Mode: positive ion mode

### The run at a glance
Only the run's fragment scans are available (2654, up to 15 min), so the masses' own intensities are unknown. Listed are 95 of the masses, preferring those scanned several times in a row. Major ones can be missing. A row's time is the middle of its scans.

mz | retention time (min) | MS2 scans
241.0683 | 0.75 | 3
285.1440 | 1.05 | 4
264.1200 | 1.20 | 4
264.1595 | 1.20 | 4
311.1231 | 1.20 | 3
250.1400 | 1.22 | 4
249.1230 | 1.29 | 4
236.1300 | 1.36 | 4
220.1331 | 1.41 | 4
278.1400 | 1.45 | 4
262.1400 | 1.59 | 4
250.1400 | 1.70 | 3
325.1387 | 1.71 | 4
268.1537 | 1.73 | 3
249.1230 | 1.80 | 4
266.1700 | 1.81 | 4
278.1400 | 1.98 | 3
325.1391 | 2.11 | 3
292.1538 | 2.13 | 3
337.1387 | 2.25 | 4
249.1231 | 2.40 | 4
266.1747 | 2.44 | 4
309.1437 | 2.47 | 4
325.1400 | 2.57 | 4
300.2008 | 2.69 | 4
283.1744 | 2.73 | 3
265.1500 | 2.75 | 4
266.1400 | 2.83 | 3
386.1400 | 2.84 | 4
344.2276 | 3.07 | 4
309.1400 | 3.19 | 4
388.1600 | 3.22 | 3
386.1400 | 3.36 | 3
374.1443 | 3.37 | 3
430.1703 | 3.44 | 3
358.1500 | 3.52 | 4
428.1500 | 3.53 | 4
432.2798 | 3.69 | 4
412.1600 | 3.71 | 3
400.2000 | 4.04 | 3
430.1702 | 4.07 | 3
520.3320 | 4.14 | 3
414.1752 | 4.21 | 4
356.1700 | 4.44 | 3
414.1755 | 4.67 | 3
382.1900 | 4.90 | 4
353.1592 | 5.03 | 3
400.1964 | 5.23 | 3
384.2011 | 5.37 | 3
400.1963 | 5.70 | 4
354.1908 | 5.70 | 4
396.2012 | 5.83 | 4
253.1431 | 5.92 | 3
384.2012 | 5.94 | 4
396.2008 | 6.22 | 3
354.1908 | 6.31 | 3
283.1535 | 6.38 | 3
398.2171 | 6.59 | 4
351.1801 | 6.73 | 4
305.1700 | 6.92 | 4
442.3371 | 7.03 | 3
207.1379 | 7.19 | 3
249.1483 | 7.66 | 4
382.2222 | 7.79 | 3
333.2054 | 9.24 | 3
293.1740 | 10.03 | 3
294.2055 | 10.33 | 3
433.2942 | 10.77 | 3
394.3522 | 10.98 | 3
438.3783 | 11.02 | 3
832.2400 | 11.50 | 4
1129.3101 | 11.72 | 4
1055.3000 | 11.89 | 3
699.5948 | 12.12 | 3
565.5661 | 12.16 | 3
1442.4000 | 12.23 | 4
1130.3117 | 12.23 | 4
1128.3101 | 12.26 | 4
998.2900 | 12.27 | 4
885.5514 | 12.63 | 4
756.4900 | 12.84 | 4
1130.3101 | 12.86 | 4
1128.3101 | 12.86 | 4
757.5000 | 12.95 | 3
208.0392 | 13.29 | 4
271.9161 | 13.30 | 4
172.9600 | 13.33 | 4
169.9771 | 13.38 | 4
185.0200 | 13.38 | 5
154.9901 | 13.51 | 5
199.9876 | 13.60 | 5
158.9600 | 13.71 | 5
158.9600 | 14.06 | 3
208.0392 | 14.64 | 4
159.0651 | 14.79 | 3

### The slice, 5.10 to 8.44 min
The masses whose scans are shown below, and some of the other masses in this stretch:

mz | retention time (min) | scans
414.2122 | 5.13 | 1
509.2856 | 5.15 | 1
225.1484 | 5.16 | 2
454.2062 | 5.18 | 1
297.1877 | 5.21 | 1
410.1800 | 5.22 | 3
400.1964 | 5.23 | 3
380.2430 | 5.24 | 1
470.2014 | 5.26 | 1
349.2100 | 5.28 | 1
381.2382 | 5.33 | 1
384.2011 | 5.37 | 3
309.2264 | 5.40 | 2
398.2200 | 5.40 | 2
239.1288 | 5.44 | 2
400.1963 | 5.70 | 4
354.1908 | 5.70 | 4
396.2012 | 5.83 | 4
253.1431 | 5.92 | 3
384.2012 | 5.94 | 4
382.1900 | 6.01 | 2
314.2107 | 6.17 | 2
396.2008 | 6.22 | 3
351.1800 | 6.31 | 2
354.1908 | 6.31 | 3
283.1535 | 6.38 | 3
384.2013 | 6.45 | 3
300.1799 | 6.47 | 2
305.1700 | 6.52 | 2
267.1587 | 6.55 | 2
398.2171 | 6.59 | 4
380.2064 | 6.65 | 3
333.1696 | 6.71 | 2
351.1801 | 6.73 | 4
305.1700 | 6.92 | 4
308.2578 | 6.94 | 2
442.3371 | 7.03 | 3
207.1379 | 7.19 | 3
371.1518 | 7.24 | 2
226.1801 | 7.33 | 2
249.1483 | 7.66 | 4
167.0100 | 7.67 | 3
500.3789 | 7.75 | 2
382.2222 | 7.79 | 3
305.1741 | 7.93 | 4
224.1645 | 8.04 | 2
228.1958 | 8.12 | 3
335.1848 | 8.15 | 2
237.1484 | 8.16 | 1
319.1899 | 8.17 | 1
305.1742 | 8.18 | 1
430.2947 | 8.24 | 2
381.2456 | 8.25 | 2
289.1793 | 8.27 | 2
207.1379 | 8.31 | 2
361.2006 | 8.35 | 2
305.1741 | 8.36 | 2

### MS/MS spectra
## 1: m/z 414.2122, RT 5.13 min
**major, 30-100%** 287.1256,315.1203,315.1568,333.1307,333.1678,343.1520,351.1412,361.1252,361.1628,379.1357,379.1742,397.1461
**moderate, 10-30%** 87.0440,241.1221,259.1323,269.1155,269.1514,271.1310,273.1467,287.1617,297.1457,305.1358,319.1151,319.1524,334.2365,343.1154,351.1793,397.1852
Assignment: Best ion formula, uncertain: C20H32NO8+. Another ion of the same compound would help confirm this.

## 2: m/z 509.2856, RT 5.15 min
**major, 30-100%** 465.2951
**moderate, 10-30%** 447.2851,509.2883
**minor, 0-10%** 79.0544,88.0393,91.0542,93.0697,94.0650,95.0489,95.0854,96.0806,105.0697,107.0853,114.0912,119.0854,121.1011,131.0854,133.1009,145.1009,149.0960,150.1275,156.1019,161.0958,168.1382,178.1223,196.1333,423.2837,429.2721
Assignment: Best ion formula, uncertain: C26H41N2O8+. (p = 0.65).
Fragment ions: 88.0393 C3H6NO2+; 93.0697 C7H9+; 94.0650 C6H8N+; 95.0854 C7H11+; 96.0806 C6H10N+; 105.0697 C8H9+; 107.0853 C8H11+; 114.0912 C6H12NO+; 119.0854 C9H11+; 168.1382 C10H18NO+; 178.1223 C11H16NO+; 196.1333 C11H18NO2+; 447.2851 C25H39N2O5+; 465.2951 C25H41N2O6+; 509.2883 precursor

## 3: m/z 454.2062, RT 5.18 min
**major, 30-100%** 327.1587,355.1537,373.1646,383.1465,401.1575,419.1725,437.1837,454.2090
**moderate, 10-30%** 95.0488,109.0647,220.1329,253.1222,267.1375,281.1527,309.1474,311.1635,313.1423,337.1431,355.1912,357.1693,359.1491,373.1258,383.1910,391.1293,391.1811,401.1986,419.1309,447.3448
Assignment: Likely formula C22H28O9 ([M+NH4]+, ion C22H32NO9+). (p = 0.93).
Fragment ions: 95.0488 C6H7O+; 109.0647 C7H9O+; 220.1329 C13H18NO2+; 281.1527 C19H21O2+; 309.1474 C20H21O3+; 311.1635 C20H23O3+; 313.1423 C19H21O4+; 327.1587 C20H23O4+; 337.1431 C21H21O4+; 355.1537 C21H23O5+; 357.1693 C21H25O5+; 359.1491 C20H23O6+; 373.1258 C20H21O7+; 373.1646 C21H25O6+; 383.1465 C22H23O6+; 401.1575 C22H25O7+; 454.2090 precursor

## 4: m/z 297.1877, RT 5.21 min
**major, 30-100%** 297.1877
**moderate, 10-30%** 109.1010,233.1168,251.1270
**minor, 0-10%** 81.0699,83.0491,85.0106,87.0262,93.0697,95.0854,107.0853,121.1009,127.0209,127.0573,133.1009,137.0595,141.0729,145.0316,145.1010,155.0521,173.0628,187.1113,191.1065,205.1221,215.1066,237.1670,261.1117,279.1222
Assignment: Precursor loses C2H4O2 to 237.1670. Low-mass fragments fit 109.1010 C8H13+, 107.0853 C8H11+, 95.0854 C7H11+, 93.0697 C7H9+, 83.0491 C5H7O+, 81.0699 C6H9+. No confident formula. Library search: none.

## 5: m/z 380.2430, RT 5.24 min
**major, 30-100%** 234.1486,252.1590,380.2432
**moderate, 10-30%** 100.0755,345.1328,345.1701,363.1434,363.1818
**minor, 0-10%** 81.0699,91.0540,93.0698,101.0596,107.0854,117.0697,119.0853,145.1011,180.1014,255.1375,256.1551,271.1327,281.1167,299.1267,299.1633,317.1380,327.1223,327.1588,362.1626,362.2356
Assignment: Likely formula C21H33NO5 ([M+H]+, ion C21H34NO5+). (p = 0.76).
Fragment ions: 81.0699 C6H9+; 91.0540 C7H7+; 93.0698 C7H9+; 100.0755 C5H10NO+; 101.0596 C5H9O2+; 107.0854 C8H11+; 117.0697 C9H9+; 119.0853 C9H11+; 180.1014 C10H14NO2+; 234.1486 C14H20NO2+; 252.1590 C14H22NO3+; 299.1633 C19H23O3+; 380.2432 precursor

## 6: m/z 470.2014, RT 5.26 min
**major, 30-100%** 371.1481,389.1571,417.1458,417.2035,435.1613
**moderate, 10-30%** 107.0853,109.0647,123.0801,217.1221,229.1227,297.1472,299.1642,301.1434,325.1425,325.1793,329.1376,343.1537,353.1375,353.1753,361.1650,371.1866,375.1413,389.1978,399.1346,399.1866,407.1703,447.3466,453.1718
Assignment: Ion formula C22H32NO10+; adduct and structure open. (p = 1.00).
Fragment ions: 107.0853 C8H11+; 109.0647 C7H9O+; 123.0801 C8H11O+; 217.1221 C14H17O2+; 229.1227 C15H17O2+; 297.1472 C19H21O3+; 299.1642 C19H23O3+; 301.1434 C18H21O4+; 325.1425 C20H21O4+; 325.1793 C21H25O3+; 329.1376 C19H21O5+; 343.1537 C20H23O5+; 353.1375 C21H21O5+; 361.1650 C20H25O6+; 371.1481 C21H23O6+; 389.1571 C21H25O7+; 399.1866 C19H29NO8+•; 407.1703 C21H27O8+

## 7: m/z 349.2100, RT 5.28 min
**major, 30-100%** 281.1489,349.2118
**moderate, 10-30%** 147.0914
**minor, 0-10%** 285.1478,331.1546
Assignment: Best ion formula, uncertain: C19H29N2O4+. (p = 0.58).
Fragment ions: 147.0914 C9H11N2+; 281.1489 C14H21N2O4+; 349.2118 precursor

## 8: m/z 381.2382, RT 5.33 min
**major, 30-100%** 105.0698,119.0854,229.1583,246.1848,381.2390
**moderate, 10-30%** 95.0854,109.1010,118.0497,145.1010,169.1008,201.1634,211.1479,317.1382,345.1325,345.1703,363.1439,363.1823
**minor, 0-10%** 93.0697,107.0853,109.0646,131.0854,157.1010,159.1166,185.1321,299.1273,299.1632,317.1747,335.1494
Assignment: Low-mass fragments fit 169.1008 C13H13+, 159.1166 C12H15+, 157.1010 C12H13+, 131.0854 C10H11+, 119.0854 C9H11+, 118.0497 C4H8NO3+, 109.1010 C8H13+, 109.0646 C7H9O+, 107.0853 C8H11+, 105.0698 C8H9+, 95.0854 C7H11+, 93.0697 C7H9+. Ranked ion formulas (unconfirmed): C20H33N2O5+, score 0.34. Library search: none.

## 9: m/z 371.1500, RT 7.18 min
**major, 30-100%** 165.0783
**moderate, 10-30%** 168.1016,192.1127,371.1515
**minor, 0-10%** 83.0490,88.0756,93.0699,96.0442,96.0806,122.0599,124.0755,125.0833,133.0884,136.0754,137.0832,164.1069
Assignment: Low-mass fragments fit 124.0755 C7H10NO+. Ranked ion formulas (unconfirmed): C22H19N4O2+, score 0.41. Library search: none.

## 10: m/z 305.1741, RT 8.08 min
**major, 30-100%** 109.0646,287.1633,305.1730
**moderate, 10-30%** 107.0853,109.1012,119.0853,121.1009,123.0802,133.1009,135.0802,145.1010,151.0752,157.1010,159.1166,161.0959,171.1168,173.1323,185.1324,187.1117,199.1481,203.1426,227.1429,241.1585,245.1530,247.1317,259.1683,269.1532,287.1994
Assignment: Ion formula C18H25O4+; adduct and structure open. (p = 1.00).
Fragment ions: 107.0853 C8H11+; 109.0646 C7H9O+; 109.1012 C8H13+; 119.0853 C9H11+; 123.0802 C8H11O+; 135.0802 C9H11O+; 151.0752 C9H11O2+; 157.1010 C12H13+; 159.1166 C12H15+; 161.0959 C11H13O+; 171.1168 C13H15+; 173.1323 C13H17+; 185.1324 C14H17+; 187.1117 C13H15O+; 199.1481 C15H19+; 203.1426 C14H19O+; 227.1429 C16H19O+; 241.1585 C17H21O+; 245.1530 C16H21O2+; 247.1317 C15H19O3+; 259.1683 C17H23O2+; 269.1532 C18H21O2+; 287.1633 C18H23O3+; 305.1730 precursor

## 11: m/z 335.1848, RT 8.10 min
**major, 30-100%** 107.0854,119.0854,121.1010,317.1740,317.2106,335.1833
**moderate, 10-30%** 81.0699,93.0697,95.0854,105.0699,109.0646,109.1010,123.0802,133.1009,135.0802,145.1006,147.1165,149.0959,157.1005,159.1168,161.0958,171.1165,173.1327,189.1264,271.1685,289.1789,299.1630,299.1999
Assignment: Ion formula C19H27O5+; adduct and structure open. (p = 0.98).
Fragment ions: 81.0699 C6H9+; 93.0697 C7H9+; 95.0854 C7H11+; 105.0699 C8H9+; 107.0854 C8H11+; 109.0646 C7H9O+; 109.1010 C8H13+; 119.0854 C9H11+; 123.0802 C8H11O+; 135.0802 C9H11O+; 147.1165 C11H15+; 149.0959 C10H13O+; 157.1005 C12H13+; 159.1168 C12H15+; 161.0958 C11H13O+; 171.1165 C13H15+; 173.1327 C13H17+; 189.1264 C13H17O+; 271.1685 C18H23O2+; 289.1789 C18H25O3+; 299.1630 C19H23O3+; 317.1740 C19H25O4+; 335.1833 precursor

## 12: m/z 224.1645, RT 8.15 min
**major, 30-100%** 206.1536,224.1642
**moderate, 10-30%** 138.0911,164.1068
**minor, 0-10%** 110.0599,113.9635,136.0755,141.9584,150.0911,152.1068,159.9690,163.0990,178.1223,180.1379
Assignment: Likely formula C13H21NO2 ([M+H]+, ion C13H22NO2+). (p = 0.85).
Fragment ions: 110.0599 C6H8NO+; 138.0911 C8H12NO+; 152.1068 C9H14NO+; 164.1068 C10H14NO+; 178.1223 C11H16NO+; 206.1536 C13H20NO+; 224.1642 precursor

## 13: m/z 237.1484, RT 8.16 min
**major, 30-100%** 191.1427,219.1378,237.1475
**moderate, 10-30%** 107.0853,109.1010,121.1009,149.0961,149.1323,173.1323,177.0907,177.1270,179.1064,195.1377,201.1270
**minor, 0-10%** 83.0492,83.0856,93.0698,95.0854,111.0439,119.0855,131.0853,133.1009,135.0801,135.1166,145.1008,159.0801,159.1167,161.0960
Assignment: Likely formula C14H20O3 ([M+H]+, ion C14H21O3+). (p = 0.83).
Chance of each structure for C14H20O3 [M+H]+: CC(=O)C=C(C)C12OOC(C=C1C)CC2(C)C, p=0.18; foedanolide, CCCCC1C(=O)C(C)=C(C)C12CCC(=O)O2, p=0.04; something else, p=0.78
Fragment ions: 83.0492 C5H7O+; 83.0856 C6H11+; 93.0698 C7H9+; 95.0854 C7H11+; 107.0853 C8H11+; 109.1010 C8H13+; 111.0439 C6H7O2+; 119.0855 C9H11+; 131.0853 C10H11+; 135.0801 C9H11O+; 135.1166 C10H15+; 149.0961 C10H13O+; 149.1323 C11H17+; 159.0801 C11H11O+; 159.1167 C12H15+; 161.0960 C11H13O+; 173.1323 C13H17+; 177.0907 C11H13O2+; 177.1270 C12H17O+; 179.1064 C11H15O2+; 191.1427 C13H19O+; 195.1377 C12H19O2+; 201.1270 C14H17O+; 219.1378 C14H19O2+; 237.1475 precursor

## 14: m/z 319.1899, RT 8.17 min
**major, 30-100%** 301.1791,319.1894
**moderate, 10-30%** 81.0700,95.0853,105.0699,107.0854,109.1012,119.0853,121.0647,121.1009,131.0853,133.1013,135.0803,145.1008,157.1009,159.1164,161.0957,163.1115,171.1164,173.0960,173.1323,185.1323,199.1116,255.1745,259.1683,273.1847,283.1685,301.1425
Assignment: Level 3: related to the [M+H]+ ion of 3,8,12,16-tetramethyl-7,18-dioxatricyclo[13.3.0.06,8]octadeca-2,11,15-trien-17-one, CC1=CCCC2(C)OC2CCC(C)=CC2OC(=O)C(C)=C2CC1, with +O -CH2 (+1.9793 Da). Likely C19H26O4, observed as [M+H]+. The formula is firmer than the structure.
Fragment ions: 81.0700 C6H9+; 95.0853 C7H11+; 105.0699 C8H9+; 107.0854 C8H11+; 109.1012 C8H13+; 119.0853 C9H11+; 121.0647 C8H9O+; 131.0853 C10H11+; 135.0803 C9H11O+; 157.1009 C12H13+; 159.1164 C12H15+; 161.0957 C11H13O+; 171.1164 C13H15+; 173.0960 C12H13O+; 173.1323 C13H17+; 185.1323 C14H17+; 199.1116 C14H15O+; 255.1745 C18H23O+; 259.1683 C17H23O2+; 273.1847 C18H25O2+; 283.1685 C19H23O2+; 301.1791 C19H25O3+; 319.1894 precursor

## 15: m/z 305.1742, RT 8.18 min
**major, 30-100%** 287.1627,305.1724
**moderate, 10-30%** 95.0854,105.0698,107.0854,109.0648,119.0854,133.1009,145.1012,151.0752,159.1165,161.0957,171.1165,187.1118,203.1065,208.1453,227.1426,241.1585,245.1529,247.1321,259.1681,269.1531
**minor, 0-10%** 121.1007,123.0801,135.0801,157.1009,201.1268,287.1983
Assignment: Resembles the [M+H]+ spectrum of parthenolide (C=C1C(=O)OC2C1CCC(C)=CCCC1(C)OC21, m/z 249.1485); the precursor differs by +C3H4O. Likely C18H24O4, observed as [M+H]+. Treat the relationship as a lead only.
Fragment ions: 95.0854 C7H11+; 105.0698 C8H9+; 107.0854 C8H11+; 109.0648 C7H9O+; 119.0854 C9H11+; 123.0801 C8H11O+; 135.0801 C9H11O+; 151.0752 C9H11O2+; 157.1009 C12H13+; 159.1165 C12H15+; 161.0957 C11H13O+; 171.1165 C13H15+; 187.1118 C13H15O+; 201.1268 C14H17O+; 203.1065 C13H15O2+; 227.1426 C16H19O+; 241.1585 C17H21O+; 245.1529 C16H21O2+; 247.1321 C15H19O3+; 259.1681 C17H23O2+; 269.1531 C18H21O2+; 287.1627 C18H23O3+; 305.1724 precursor

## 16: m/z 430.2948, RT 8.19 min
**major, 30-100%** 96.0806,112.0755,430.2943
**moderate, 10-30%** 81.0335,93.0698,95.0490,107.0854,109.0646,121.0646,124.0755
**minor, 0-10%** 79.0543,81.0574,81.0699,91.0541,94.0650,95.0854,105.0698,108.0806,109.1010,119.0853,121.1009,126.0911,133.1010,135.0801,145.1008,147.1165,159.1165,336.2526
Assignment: Ion formula C26H40NO4+; adduct and structure open. (p = 1.00).
Fragment ions: 79.0543 C6H7+; 81.0335 C5H5O+; 81.0699 C6H9+; 91.0541 C7H7+; 93.0698 C7H9+; 94.0650 C6H8N+; 95.0490 C6H7O+; 95.0854 C7H11+; 96.0806 C6H10N+; 105.0698 C8H9+; 107.0854 C8H11+; 108.0806 C7H10N+; 109.0646 C7H9O+; 109.1010 C8H13+; 112.0755 C6H10NO+; 119.0853 C9H11+; 121.0646 C8H9O+; 124.0755 C7H10NO+; 126.0911 C7H12NO+; 135.0801 C9H11O+; 147.1165 C11H15+; 159.1165 C12H15+; 336.2526 C20H34NO3+; 430.2943 precursor

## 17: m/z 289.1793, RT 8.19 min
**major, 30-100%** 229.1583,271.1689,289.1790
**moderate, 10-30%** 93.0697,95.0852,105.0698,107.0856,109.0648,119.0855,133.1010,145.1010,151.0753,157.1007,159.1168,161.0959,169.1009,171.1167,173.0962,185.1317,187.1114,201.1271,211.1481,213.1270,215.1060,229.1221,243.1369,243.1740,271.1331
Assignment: Ion formula C18H25O3+; adduct and structure open. (p = 1.00).
Fragment ions: 93.0697 C7H9+; 95.0852 C7H11+; 105.0698 C8H9+; 107.0856 C8H11+; 109.0648 C7H9O+; 119.0855 C9H11+; 151.0753 C9H11O2+; 157.1007 C12H13+; 159.1168 C12H15+; 161.0959 C11H13O+; 169.1009 C13H13+; 171.1167 C13H15+; 173.0962 C12H13O+; 185.1317 C14H17+; 187.1114 C13H15O+; 201.1271 C14H17O+; 211.1481 C16H19+; 213.1270 C15H17O+; 215.1060 C14H15O2+; 229.1221 C15H17O2+; 229.1583 C16H21O+; 243.1369 C16H19O2+; 243.1740 C17H23O+; 271.1689 C18H23O2+; 289.1790 precursor

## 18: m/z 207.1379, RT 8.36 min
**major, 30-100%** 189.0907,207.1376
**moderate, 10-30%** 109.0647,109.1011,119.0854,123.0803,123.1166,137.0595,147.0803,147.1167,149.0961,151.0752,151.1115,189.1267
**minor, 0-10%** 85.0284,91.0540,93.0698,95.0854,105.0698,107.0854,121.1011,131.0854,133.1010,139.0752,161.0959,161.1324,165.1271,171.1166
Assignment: Ion formula C13H19O2+; adduct and structure open. (p = 1.00).
Fragment ions: 85.0284 C4H5O2+; 91.0540 C7H7+; 93.0698 C7H9+; 95.0854 C7H11+; 105.0698 C8H9+; 107.0854 C8H11+; 109.0647 C7H9O+; 109.1011 C8H13+; 119.0854 C9H11+; 123.0803 C8H11O+; 123.1166 C9H15+; 131.0854 C10H11+; 137.0595 C8H9O2+; 139.0752 C8H11O2+; 147.0803 C10H11O+; 147.1167 C11H15+; 149.0961 C10H13O+; 151.0752 C9H11O2+; 151.1115 C10H15O+; 161.0959 C11H13O+; 161.1324 C12H17+; 165.1271 C11H17O+; 171.1166 C13H15+; 189.1267 C13H17O+; 207.1376 precursor

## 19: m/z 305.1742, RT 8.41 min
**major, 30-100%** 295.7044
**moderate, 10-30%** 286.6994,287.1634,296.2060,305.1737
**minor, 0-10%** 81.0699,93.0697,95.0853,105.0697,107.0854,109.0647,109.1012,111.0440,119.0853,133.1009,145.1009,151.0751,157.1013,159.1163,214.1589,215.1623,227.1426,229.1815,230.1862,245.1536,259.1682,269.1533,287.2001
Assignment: Ion formula C18H25O4+; adduct and structure open. This scan alone may not settle the call. Much of the strong signal is not assigned to this ion.

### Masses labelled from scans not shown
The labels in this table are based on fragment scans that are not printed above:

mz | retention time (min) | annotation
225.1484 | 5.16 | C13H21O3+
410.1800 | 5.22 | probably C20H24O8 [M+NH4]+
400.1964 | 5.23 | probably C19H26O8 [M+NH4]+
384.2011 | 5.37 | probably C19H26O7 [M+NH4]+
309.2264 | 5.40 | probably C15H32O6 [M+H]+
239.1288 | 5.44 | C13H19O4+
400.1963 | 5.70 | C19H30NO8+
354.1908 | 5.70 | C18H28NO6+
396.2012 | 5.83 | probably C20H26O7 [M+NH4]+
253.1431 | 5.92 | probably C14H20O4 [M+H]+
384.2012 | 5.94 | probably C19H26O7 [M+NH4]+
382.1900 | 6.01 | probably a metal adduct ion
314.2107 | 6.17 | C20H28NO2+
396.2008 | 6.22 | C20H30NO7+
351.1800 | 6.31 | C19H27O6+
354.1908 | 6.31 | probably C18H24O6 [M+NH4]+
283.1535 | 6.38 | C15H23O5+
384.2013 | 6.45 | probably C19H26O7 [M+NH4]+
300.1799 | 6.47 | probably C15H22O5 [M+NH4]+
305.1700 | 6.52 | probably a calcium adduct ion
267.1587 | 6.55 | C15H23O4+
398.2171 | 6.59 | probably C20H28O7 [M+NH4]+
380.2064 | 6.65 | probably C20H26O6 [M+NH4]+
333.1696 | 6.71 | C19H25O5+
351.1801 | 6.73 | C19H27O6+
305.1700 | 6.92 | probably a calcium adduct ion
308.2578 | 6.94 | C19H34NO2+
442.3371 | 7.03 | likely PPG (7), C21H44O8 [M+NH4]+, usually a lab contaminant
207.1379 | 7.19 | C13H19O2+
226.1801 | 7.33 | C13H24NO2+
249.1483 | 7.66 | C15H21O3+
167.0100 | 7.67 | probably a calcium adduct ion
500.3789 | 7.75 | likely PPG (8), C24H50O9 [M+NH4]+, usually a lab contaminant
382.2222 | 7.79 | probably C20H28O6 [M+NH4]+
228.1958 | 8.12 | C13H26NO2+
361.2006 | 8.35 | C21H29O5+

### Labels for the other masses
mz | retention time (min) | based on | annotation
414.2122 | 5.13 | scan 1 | tentatively C20H32NO8+
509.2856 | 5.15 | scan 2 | tentatively C26H41N2O8+
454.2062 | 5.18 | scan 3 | probably C22H28O9 [M+NH4]+
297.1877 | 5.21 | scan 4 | unknown
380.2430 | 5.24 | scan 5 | probably C21H33NO5 [M+H]+
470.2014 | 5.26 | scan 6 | C22H32NO10+
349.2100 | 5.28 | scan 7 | tentatively C19H29N2O4+
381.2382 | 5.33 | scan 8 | unknown
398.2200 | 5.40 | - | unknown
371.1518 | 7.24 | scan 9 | unknown
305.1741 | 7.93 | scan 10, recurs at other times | C18H25O4+ (perhaps background, or a peak's tail)
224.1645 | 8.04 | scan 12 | probably C13H21NO2 [M+H]+
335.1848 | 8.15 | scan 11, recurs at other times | C19H27O5+ (perhaps background, or a peak's tail)
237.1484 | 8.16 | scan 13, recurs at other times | probably C14H20O3 [M+H]+ (perhaps background, or a peak's tail)
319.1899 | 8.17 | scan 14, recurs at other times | probably C19H26O4 [M+H]+ (perhaps background, or a peak's tail)
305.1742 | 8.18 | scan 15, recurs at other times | probably C18H24O4 [M+H]+ (perhaps background, or a peak's tail)
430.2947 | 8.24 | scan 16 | C26H40NO4+
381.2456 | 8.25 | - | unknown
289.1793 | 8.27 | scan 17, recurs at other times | C18H25O3+ (perhaps background, or a peak's tail)
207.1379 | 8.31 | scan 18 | C13H19O2+
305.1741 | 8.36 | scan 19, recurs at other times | probably C18H25O4+ (the spectrum may be mixed) (perhaps background, or a peak's tail)